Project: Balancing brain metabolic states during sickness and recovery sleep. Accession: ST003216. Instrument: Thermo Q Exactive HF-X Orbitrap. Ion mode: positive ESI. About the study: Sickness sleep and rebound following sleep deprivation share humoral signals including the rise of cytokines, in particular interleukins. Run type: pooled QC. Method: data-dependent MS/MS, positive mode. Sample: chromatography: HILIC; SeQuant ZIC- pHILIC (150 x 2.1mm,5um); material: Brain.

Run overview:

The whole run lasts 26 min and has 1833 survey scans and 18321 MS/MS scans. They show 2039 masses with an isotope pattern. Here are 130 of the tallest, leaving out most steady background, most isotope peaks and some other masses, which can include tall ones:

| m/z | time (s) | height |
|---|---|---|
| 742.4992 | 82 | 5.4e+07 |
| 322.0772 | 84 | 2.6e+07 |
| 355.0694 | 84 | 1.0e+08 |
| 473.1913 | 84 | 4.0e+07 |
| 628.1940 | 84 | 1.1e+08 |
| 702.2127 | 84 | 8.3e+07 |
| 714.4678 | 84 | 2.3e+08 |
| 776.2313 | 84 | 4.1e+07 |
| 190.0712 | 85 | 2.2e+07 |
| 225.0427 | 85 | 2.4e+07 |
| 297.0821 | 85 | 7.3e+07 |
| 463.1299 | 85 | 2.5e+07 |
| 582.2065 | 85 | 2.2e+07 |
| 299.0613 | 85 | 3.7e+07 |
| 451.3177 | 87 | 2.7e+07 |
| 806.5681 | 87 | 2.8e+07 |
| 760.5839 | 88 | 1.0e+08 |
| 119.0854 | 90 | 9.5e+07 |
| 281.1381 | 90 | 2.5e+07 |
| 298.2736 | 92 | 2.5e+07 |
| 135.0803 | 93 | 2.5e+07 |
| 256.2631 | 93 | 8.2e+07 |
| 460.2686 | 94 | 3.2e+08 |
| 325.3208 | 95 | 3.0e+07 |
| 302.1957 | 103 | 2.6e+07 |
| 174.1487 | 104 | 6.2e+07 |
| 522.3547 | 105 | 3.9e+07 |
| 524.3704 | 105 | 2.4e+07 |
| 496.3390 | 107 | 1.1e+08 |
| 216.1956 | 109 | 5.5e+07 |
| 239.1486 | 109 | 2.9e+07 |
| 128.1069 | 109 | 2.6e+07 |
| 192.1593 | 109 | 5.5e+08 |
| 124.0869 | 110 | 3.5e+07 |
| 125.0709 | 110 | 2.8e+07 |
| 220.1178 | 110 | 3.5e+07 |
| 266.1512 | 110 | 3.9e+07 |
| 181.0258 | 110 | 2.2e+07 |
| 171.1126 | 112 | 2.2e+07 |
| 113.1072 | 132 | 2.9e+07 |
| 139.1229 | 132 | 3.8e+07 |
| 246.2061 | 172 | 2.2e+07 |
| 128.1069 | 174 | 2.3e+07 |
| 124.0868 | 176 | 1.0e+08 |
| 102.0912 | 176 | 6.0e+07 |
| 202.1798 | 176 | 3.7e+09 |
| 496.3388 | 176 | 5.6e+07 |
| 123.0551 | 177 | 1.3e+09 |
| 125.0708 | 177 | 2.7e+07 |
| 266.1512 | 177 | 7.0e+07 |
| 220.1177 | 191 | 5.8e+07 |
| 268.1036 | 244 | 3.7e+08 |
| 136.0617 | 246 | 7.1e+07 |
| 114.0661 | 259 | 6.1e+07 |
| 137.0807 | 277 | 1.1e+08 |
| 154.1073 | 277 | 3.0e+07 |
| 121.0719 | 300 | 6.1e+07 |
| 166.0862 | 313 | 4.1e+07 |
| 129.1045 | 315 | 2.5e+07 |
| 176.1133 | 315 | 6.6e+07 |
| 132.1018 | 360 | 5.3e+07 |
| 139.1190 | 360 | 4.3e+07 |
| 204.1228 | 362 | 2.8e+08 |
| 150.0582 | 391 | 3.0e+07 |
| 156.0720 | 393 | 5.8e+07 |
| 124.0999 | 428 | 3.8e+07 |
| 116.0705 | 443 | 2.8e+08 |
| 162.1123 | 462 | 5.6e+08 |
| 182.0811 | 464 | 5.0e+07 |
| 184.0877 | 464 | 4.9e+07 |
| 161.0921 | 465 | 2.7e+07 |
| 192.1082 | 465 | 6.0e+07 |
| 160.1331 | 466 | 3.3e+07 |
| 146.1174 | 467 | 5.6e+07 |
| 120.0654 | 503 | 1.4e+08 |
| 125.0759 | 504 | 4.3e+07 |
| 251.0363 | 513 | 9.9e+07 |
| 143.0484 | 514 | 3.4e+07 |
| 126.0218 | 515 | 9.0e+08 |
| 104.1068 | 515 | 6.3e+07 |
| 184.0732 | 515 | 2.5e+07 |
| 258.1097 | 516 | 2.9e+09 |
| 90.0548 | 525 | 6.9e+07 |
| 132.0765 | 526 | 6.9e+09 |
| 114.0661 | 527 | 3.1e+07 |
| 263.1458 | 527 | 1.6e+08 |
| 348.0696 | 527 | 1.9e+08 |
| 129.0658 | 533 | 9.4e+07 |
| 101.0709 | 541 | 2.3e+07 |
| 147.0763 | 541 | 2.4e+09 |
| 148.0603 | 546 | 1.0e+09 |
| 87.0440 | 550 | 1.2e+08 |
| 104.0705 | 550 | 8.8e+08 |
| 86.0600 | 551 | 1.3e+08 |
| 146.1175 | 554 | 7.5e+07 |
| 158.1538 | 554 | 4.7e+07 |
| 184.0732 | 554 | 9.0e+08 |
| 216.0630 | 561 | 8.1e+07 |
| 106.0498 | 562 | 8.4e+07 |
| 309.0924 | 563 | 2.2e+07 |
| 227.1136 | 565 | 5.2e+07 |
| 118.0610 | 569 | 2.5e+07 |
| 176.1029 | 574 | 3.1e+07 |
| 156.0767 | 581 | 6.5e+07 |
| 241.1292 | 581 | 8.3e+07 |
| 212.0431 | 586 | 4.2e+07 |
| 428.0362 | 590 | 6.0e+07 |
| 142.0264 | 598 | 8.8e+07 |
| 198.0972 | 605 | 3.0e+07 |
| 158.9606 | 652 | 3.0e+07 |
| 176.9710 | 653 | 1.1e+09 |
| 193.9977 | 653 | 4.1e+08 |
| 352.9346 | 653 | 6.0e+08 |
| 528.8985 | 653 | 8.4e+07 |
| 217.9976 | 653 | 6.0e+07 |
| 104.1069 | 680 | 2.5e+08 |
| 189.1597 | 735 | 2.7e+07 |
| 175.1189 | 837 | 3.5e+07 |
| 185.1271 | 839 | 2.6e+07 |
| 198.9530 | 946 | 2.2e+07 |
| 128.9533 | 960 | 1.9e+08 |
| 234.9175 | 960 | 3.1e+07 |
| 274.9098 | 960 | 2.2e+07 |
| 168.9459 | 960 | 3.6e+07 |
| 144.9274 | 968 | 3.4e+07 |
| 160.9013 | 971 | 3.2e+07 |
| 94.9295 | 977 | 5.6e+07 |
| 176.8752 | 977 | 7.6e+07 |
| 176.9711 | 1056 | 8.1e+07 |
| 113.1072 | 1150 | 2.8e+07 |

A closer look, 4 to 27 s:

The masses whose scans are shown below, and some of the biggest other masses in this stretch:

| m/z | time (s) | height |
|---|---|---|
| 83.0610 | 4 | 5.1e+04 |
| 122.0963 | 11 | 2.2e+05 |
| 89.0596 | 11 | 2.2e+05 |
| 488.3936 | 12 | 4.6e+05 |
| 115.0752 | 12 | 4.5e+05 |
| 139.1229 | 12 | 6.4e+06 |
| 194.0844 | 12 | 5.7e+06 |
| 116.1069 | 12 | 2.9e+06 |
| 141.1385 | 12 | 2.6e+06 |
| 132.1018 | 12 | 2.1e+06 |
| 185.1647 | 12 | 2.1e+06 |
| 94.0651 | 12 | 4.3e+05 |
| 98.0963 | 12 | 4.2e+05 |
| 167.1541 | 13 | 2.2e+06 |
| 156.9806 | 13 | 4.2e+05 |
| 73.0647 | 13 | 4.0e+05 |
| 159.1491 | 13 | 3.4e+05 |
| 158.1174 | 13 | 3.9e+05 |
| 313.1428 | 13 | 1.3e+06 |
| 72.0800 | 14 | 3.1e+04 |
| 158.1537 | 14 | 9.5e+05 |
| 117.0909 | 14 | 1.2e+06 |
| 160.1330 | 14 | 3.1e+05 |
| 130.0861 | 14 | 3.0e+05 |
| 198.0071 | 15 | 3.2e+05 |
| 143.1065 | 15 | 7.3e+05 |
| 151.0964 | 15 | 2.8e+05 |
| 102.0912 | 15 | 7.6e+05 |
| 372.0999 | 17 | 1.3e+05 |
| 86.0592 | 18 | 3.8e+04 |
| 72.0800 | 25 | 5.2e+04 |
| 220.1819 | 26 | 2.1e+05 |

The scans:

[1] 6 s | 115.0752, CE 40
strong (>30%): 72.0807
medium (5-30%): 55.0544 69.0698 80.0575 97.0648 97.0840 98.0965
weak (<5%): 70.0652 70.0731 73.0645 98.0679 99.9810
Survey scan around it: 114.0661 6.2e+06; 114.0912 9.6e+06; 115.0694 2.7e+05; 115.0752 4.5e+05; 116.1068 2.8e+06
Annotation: Likely formula C6H10O2 ([M+H]+, ion C6H11O2+). The spectrum may be mixed.

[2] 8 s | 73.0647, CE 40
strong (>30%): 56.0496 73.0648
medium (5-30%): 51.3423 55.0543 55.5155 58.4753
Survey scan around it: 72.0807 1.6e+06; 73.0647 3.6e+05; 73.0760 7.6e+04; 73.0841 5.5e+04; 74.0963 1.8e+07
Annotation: Likely formula C4H8O ([M+H]+, ion C4H9O+).

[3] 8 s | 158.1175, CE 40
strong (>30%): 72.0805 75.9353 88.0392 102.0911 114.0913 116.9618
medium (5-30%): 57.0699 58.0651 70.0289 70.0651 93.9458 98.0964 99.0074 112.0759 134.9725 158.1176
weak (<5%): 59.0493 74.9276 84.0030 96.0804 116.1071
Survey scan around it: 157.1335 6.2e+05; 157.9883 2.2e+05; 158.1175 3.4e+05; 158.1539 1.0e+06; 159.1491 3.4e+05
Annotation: Likely formula C8H15NO2 ([M+H]+, ion C8H16NO2+). The spectrum may be mixed.
Fragment ions: m/z 57.0699 C4H9+; m/z 58.0651 C3H8N+; m/z 70.0289 C3H4NO+; m/z 70.0651 C4H8N+; m/z 72.0805 C4H10N+; m/z 88.0392 C3H6NO2+; m/z 98.0964 C6H12N+; m/z 102.0911 C5H12NO+; m/z 112.0759 C6H10NO+; m/z 114.0913 C6H12NO+; m/z 116.1071 C6H14NO+; m/z 158.1176 C8H16NO2+ precursor

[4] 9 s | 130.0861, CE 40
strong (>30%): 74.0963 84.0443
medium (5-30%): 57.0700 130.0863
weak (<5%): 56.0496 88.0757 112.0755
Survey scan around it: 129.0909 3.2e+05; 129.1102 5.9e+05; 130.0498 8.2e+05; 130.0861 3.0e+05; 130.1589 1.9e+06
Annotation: Likely formula C6H11NO2 ([M+H]+, ion C6H12NO2+). The spectrum may be mixed.
Fragment ions: m/z 57.0700 C4H9+; m/z 74.0963 C4H12N+; m/z 84.0443 C4H6NO+; m/z 130.0863 C6H12NO2+ precursor

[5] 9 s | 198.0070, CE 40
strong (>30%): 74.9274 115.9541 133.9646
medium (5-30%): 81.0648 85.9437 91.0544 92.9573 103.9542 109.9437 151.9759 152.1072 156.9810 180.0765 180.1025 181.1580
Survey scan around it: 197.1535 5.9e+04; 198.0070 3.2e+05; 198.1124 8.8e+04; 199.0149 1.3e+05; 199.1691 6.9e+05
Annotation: Reads as inorganic or metal-containing ion.

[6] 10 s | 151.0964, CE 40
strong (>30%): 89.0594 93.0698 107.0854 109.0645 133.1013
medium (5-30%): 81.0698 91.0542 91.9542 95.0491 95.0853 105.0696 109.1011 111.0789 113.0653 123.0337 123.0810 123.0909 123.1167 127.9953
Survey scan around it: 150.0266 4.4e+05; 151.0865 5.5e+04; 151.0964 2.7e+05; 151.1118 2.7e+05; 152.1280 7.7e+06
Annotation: Likely formula C6H14O4 ([M+H]+, ion C6H15O4+). Much of the strong signal is not assigned to this ion. The spectrum may be mixed.

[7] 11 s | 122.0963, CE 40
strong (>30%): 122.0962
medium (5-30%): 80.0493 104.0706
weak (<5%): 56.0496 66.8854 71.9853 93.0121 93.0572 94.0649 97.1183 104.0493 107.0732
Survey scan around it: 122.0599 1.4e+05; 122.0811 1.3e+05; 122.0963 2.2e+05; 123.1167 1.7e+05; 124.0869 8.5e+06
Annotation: Likely formula C8H11N ([M+H]+, ion C8H12N+). The spectrum may be mixed.

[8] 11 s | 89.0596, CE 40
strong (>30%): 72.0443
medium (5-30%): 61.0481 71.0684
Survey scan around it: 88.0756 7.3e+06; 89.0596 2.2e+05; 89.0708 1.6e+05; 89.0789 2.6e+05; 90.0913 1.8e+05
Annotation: Ion formula probably C4H9O2+. May be an in-source fragment. The spectrum may be mixed.

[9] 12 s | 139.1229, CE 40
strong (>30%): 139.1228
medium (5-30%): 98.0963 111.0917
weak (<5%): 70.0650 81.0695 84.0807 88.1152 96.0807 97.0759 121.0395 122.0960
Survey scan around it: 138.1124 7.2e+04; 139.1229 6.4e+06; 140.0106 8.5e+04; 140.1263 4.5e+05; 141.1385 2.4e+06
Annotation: Ion formula C8H15N2+; adduct and structure open.
Fragment ions: m/z 70.0650 C4H8N+; m/z 81.0695 C6H9+; m/z 84.0807 C5H10N+; m/z 96.0807 C6H10N+; m/z 97.0759 C5H9N2+; m/z 98.0963 C6H12N+; m/z 111.0917 C6H11N2+; m/z 122.0960 C8H12N+; m/z 139.1228 C8H15N2+ precursor

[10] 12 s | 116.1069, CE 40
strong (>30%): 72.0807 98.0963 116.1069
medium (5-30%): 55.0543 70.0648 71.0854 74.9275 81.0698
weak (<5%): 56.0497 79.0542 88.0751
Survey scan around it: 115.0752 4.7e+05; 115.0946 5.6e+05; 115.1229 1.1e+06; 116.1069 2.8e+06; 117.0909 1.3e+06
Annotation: Ion formula C6H14NO+; adduct and structure open.
Fragment ions: m/z 55.0543 C4H7+; m/z 56.0497 C3H6N+; m/z 70.0648 C4H8N+; m/z 71.0854 C5H11+; m/z 72.0807 C4H10N+; m/z 81.0698 C6H9+; m/z 98.0963 C6H12N+; m/z 116.1069 C6H14NO+ precursor

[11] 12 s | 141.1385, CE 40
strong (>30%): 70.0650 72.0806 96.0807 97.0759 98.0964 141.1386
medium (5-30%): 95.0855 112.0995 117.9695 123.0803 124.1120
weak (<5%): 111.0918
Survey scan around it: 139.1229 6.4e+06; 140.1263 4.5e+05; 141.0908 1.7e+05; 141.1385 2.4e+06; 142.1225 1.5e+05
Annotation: Ion formula C8H17N2+; adduct and structure open.
Fragment ions: m/z 70.0650 C4H8N+; m/z 72.0806 C4H10N+; m/z 95.0855 C7H11+; m/z 96.0807 C6H10N+; m/z 97.0759 C5H9N2+; m/z 98.0964 C6H12N+; m/z 111.0918 C6H11N2+; m/z 124.1120 C8H14N+; m/z 141.1386 C8H17N2+ precursor

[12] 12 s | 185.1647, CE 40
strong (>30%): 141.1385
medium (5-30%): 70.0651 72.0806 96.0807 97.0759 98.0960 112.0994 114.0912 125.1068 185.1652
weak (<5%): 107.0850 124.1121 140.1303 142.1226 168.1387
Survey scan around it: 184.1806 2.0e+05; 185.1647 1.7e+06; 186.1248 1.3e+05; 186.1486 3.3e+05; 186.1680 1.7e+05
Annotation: Ion formula C10H21N2O+; adduct and structure open.
Fragment ions: m/z 70.0651 C4H8N+; m/z 72.0806 C4H10N+; m/z 96.0807 C6H10N+; m/z 97.0759 C5H9N2+; m/z 98.0960 C6H12N+; m/z 114.0912 C6H12NO+; m/z 125.1068 C7H13N2+; m/z 141.1385 C8H17N2+; m/z 185.1652 C10H21N2O+ precursor

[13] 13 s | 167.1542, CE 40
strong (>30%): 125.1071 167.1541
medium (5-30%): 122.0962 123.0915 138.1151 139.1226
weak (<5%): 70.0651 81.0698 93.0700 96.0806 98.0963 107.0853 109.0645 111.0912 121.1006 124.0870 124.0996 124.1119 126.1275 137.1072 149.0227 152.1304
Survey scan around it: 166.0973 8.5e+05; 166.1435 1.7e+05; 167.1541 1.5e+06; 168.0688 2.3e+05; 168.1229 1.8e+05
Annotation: Ion formula C10H19N2+; adduct and structure open.
Fragment ions: m/z 70.0651 C4H8N+; m/z 81.0698 C6H9+; m/z 93.0700 C7H9+; m/z 96.0806 C6H10N+; m/z 98.0963 C6H12N+; m/z 107.0853 C8H11+; m/z 111.0912 C6H11N2+; m/z 121.1006 C9H13+; m/z 122.0962 C8H12N+; m/z 123.0915 C7H11N2+; m/z 124.1119 C8H14N+; m/z 125.1071 C7H13N2+; m/z 126.1275 C8H16N+; m/z 137.1072 C8H13N2+; m/z 139.1226 C8H15N2+; m/z 167.1541 C10H19N2+ precursor

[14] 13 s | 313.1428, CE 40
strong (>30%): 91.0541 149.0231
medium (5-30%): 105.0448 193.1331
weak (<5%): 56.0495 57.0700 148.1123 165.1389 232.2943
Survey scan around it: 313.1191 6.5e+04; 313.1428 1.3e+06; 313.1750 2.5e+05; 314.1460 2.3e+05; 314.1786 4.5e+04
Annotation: Likely Benzyl butyl phthalate, CCCCOC(=O)c1ccccc1C(=O)OCc1ccccc1 or a close isomer (C19H20O4, [M+H]+). Class: Benzene and substituted derivatives.
Fragment ions: m/z 91.0541 C7H7+; m/z 149.0231 C8H5O3+

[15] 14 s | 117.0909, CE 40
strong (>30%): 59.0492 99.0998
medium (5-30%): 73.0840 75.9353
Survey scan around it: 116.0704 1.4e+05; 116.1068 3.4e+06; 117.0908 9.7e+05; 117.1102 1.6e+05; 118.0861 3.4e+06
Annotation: Ion formula C6H13O2+; adduct and structure open.
Fragment ions: m/z 59.0492 C3H7O+

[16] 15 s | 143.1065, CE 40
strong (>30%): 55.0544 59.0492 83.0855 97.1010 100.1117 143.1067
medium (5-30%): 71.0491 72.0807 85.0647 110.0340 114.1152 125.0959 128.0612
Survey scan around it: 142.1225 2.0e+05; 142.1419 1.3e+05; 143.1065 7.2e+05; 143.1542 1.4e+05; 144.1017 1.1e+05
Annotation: Likely formula C8H14O2 ([M+H]+, ion C8H15O2+).
Fragment ions: m/z 55.0544 C4H7+; m/z 59.0492 C3H7O+; m/z 71.0491 C4H7O+; m/z 83.0855 C6H11+; m/z 85.0647 C5H9O+; m/z 97.1010 C7H13+; m/z 125.0959 C8H13O+; m/z 143.1067 C8H15O2+ precursor

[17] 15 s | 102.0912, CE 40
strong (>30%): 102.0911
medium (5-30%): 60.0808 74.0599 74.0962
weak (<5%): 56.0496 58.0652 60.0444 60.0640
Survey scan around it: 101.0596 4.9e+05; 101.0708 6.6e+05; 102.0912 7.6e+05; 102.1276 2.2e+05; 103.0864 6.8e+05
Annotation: Ion formula C5H12NO+; adduct and structure open. Class: Carboxylic acids and derivatives.
Fragment ions: m/z 56.0496 C3H6N+; m/z 58.0652 C3H8N+; m/z 60.0444 C2H6NO+; m/z 60.0808 C3H10N+; m/z 74.0599 C3H8NO+; m/z 74.0962 C4H12N+; m/z 102.0911 C5H12NO+ precursor

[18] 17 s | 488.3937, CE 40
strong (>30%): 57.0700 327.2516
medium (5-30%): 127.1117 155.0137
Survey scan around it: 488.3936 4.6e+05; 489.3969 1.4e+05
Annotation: Ion formula probably C27H54NO6+.
Fragment ions: m/z 57.0700 C4H9+; m/z 127.1117 C8H15O+; m/z 327.2516 C19H35O4+

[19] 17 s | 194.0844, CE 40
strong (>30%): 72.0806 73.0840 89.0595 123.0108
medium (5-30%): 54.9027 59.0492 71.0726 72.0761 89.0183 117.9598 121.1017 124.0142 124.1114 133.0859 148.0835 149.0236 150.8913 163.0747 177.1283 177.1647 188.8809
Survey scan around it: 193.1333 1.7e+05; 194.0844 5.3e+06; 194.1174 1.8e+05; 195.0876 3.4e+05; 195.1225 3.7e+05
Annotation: Ion formula probably C7H16NO3S+.
Fragment ions: m/z 59.0492 C3H7O+; m/z 72.0806 C4H10N+; m/z 89.0595 C4H9O2+; m/z 123.0108 C3H7O3S+; m/z 133.0859 C6H13O3+

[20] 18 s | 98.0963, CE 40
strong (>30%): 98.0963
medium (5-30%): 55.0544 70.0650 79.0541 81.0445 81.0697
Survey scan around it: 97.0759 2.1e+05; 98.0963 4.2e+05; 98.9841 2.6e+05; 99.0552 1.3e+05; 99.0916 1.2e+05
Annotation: Ion formula C6H12N+; adduct and structure open.
Fragment ions: m/z 55.0544 C4H7+; m/z 70.0650 C4H8N+; m/z 81.0697 C6H9+; m/z 98.0963 C6H12N+ precursor

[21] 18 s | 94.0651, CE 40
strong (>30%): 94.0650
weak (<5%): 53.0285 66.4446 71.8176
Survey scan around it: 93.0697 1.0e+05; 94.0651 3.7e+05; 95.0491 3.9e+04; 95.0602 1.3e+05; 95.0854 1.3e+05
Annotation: Ion formula probably C6H8N+. Another ion of the same compound would help confirm this.

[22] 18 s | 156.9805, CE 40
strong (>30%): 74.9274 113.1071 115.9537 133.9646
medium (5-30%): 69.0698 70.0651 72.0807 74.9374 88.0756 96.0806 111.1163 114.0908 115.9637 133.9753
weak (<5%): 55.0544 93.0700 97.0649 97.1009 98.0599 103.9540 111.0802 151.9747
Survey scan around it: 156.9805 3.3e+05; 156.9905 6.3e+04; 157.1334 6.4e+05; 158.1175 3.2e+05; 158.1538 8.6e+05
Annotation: Not annotated. The spectrum may be mixed.

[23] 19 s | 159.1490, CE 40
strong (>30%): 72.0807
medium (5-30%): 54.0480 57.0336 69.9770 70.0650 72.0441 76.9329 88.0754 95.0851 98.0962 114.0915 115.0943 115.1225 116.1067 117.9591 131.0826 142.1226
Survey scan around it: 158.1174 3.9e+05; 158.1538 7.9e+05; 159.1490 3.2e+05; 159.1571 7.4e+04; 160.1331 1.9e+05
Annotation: Likely formula C8H18N2O ([M+H]+, ion C8H19N2O+). The spectrum may be mixed.
Fragment ions: m/z 57.0336 C3H5O+; m/z 70.0650 C4H8N+; m/z 72.0441 C3H6NO+; m/z 72.0807 C4H10N+; m/z 88.0754 C4H10NO+; m/z 95.0851 C7H11+; m/z 98.0962 C6H12N+; m/z 114.0915 C6H12NO+; m/z 115.1225 C6H15N2+; m/z 116.1067 C6H14NO+; m/z 142.1226 C8H16NO+

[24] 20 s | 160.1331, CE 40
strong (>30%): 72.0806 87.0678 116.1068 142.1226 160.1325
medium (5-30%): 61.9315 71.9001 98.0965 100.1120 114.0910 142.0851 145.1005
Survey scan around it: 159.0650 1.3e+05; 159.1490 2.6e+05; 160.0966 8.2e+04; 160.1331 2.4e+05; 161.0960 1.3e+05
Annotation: Ion formula C8H18NO2+; adduct and structure open.
Fragment ions: m/z 72.0806 C4H10N+; m/z 98.0965 C6H12N+; m/z 100.1120 C6H14N+; m/z 114.0910 C6H12NO+; m/z 116.1068 C6H14NO+; m/z 142.1226 C8H16NO+; m/z 160.1325 C8H18NO2+ precursor

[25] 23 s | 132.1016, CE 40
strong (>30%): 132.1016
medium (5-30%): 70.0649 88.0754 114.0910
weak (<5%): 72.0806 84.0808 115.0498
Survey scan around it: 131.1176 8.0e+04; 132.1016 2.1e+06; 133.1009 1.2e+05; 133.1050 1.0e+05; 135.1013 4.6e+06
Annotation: Likely 4-(2-Hydroxyethyl)morpholine, OCCN1CCOCC1 or a close isomer (C6H13NO2, [M+H]+).
Structure candidates for C6H13NO2 [M+H]+, most likely first: 4-(2-Hydroxyethyl)morpholine, OCCN1CCOCC1: 0.39; not listed: 0.61
Fragment ions: m/z 70.0649 C4H8N+; m/z 72.0806 C4H10N+; m/z 84.0808 C5H10N+; m/z 88.0754 C4H10NO+; m/z 114.0910 C6H12NO+; m/z 132.1016 C6H14NO2+ precursor

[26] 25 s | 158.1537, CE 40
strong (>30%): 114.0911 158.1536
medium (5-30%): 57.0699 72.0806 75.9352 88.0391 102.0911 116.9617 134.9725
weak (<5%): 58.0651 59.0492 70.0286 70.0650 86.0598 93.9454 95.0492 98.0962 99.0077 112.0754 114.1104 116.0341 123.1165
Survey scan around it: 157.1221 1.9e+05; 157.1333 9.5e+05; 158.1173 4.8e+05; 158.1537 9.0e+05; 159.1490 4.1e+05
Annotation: Likely formula C9H19NO ([M+H]+, ion C9H20NO+). The spectrum may be mixed.
Fragment ions: m/z 57.0699 C4H9+; m/z 58.0651 C3H8N+; m/z 59.0492 C3H7O+; m/z 70.0650 C4H8N+; m/z 72.0806 C4H10N+; m/z 86.0598 C4H8NO+; m/z 98.0962 C6H12N+; m/z 102.0911 C5H12NO+; m/z 114.0911 C6H12NO+; m/z 123.1165 C9H15+; m/z 158.1536 C9H20NO+ precursor

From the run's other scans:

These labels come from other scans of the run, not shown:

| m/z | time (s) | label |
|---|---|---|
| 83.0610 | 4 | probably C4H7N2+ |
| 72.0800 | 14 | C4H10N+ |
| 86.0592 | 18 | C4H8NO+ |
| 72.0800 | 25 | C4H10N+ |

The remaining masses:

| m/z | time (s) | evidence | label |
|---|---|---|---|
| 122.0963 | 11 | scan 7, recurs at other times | probably C8H11N [M+H]+ (the spectrum may be mixed) (perhaps background, or a peak's tail) |
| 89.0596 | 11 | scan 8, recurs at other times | tentatively C4H9O2+ (the spectrum may be mixed) (perhaps background, or a peak's tail) |
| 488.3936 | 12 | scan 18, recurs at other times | tentatively C27H54NO6+ (perhaps background, or a peak's tail) |
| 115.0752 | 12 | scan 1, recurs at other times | probably C6H10O2 [M+H]+ (the spectrum may be mixed) (perhaps background, or a peak's tail) |
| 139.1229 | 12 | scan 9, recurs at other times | C8H15N2+ (perhaps background, or a peak's tail) |
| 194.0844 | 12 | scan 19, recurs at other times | tentatively C7H16NO3S+ (perhaps background, or a peak's tail) |
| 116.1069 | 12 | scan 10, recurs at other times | C6H14NO+ (perhaps background, or a peak's tail) |
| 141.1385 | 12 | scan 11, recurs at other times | C8H17N2+ (perhaps background, or a peak's tail) |
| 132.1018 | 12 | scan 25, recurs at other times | likely 4-(2-Hydroxyethyl)morpholine or an isomer, C6H13NO2 [M+H]+, usually a lab contaminant (perhaps background, or a peak's tail) |
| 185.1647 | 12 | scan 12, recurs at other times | C10H21N2O+ (perhaps background, or a peak's tail) |
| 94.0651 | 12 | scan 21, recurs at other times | tentatively C6H8N+ (perhaps background, or a peak's tail) |
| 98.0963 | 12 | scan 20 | C6H12N+ |
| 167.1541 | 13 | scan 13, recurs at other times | C10H19N2+ (perhaps background, or a peak's tail) |
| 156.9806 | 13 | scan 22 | unassigned |
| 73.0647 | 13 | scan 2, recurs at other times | probably C4H8O [M+H]+ (perhaps background, or a peak's tail) |
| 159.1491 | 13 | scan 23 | probably C8H18N2O [M+H]+ (the spectrum may be mixed) |
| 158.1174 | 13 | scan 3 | probably C8H15NO2 [M+H]+ (the spectrum may be mixed) |
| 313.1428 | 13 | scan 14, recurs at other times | likely Benzyl butyl phthalate or an isomer, C19H20O4 [M+H]+, usually a lab contaminant (perhaps background, or a peak's tail) |
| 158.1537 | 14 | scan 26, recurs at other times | probably C9H19NO [M+H]+ (the spectrum may be mixed) (perhaps background, or a peak's tail) |
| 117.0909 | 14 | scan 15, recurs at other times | C6H13O2+ (perhaps background, or a peak's tail) |
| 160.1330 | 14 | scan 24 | C8H18NO2+ |
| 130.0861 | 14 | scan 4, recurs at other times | probably C6H11NO2 [M+H]+ (the spectrum may be mixed) (perhaps background, or a peak's tail) |
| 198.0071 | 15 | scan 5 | probably an inorganic or metal-containing ion |
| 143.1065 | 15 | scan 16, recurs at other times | probably C8H14O2 [M+H]+ (perhaps background, or a peak's tail) |
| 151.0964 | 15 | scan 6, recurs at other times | probably C6H14O4 [M+H]+ (the spectrum may be mixed) (perhaps background, or a peak's tail) |
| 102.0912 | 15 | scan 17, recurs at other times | C5H12NO+ (perhaps background, or a peak's tail) |
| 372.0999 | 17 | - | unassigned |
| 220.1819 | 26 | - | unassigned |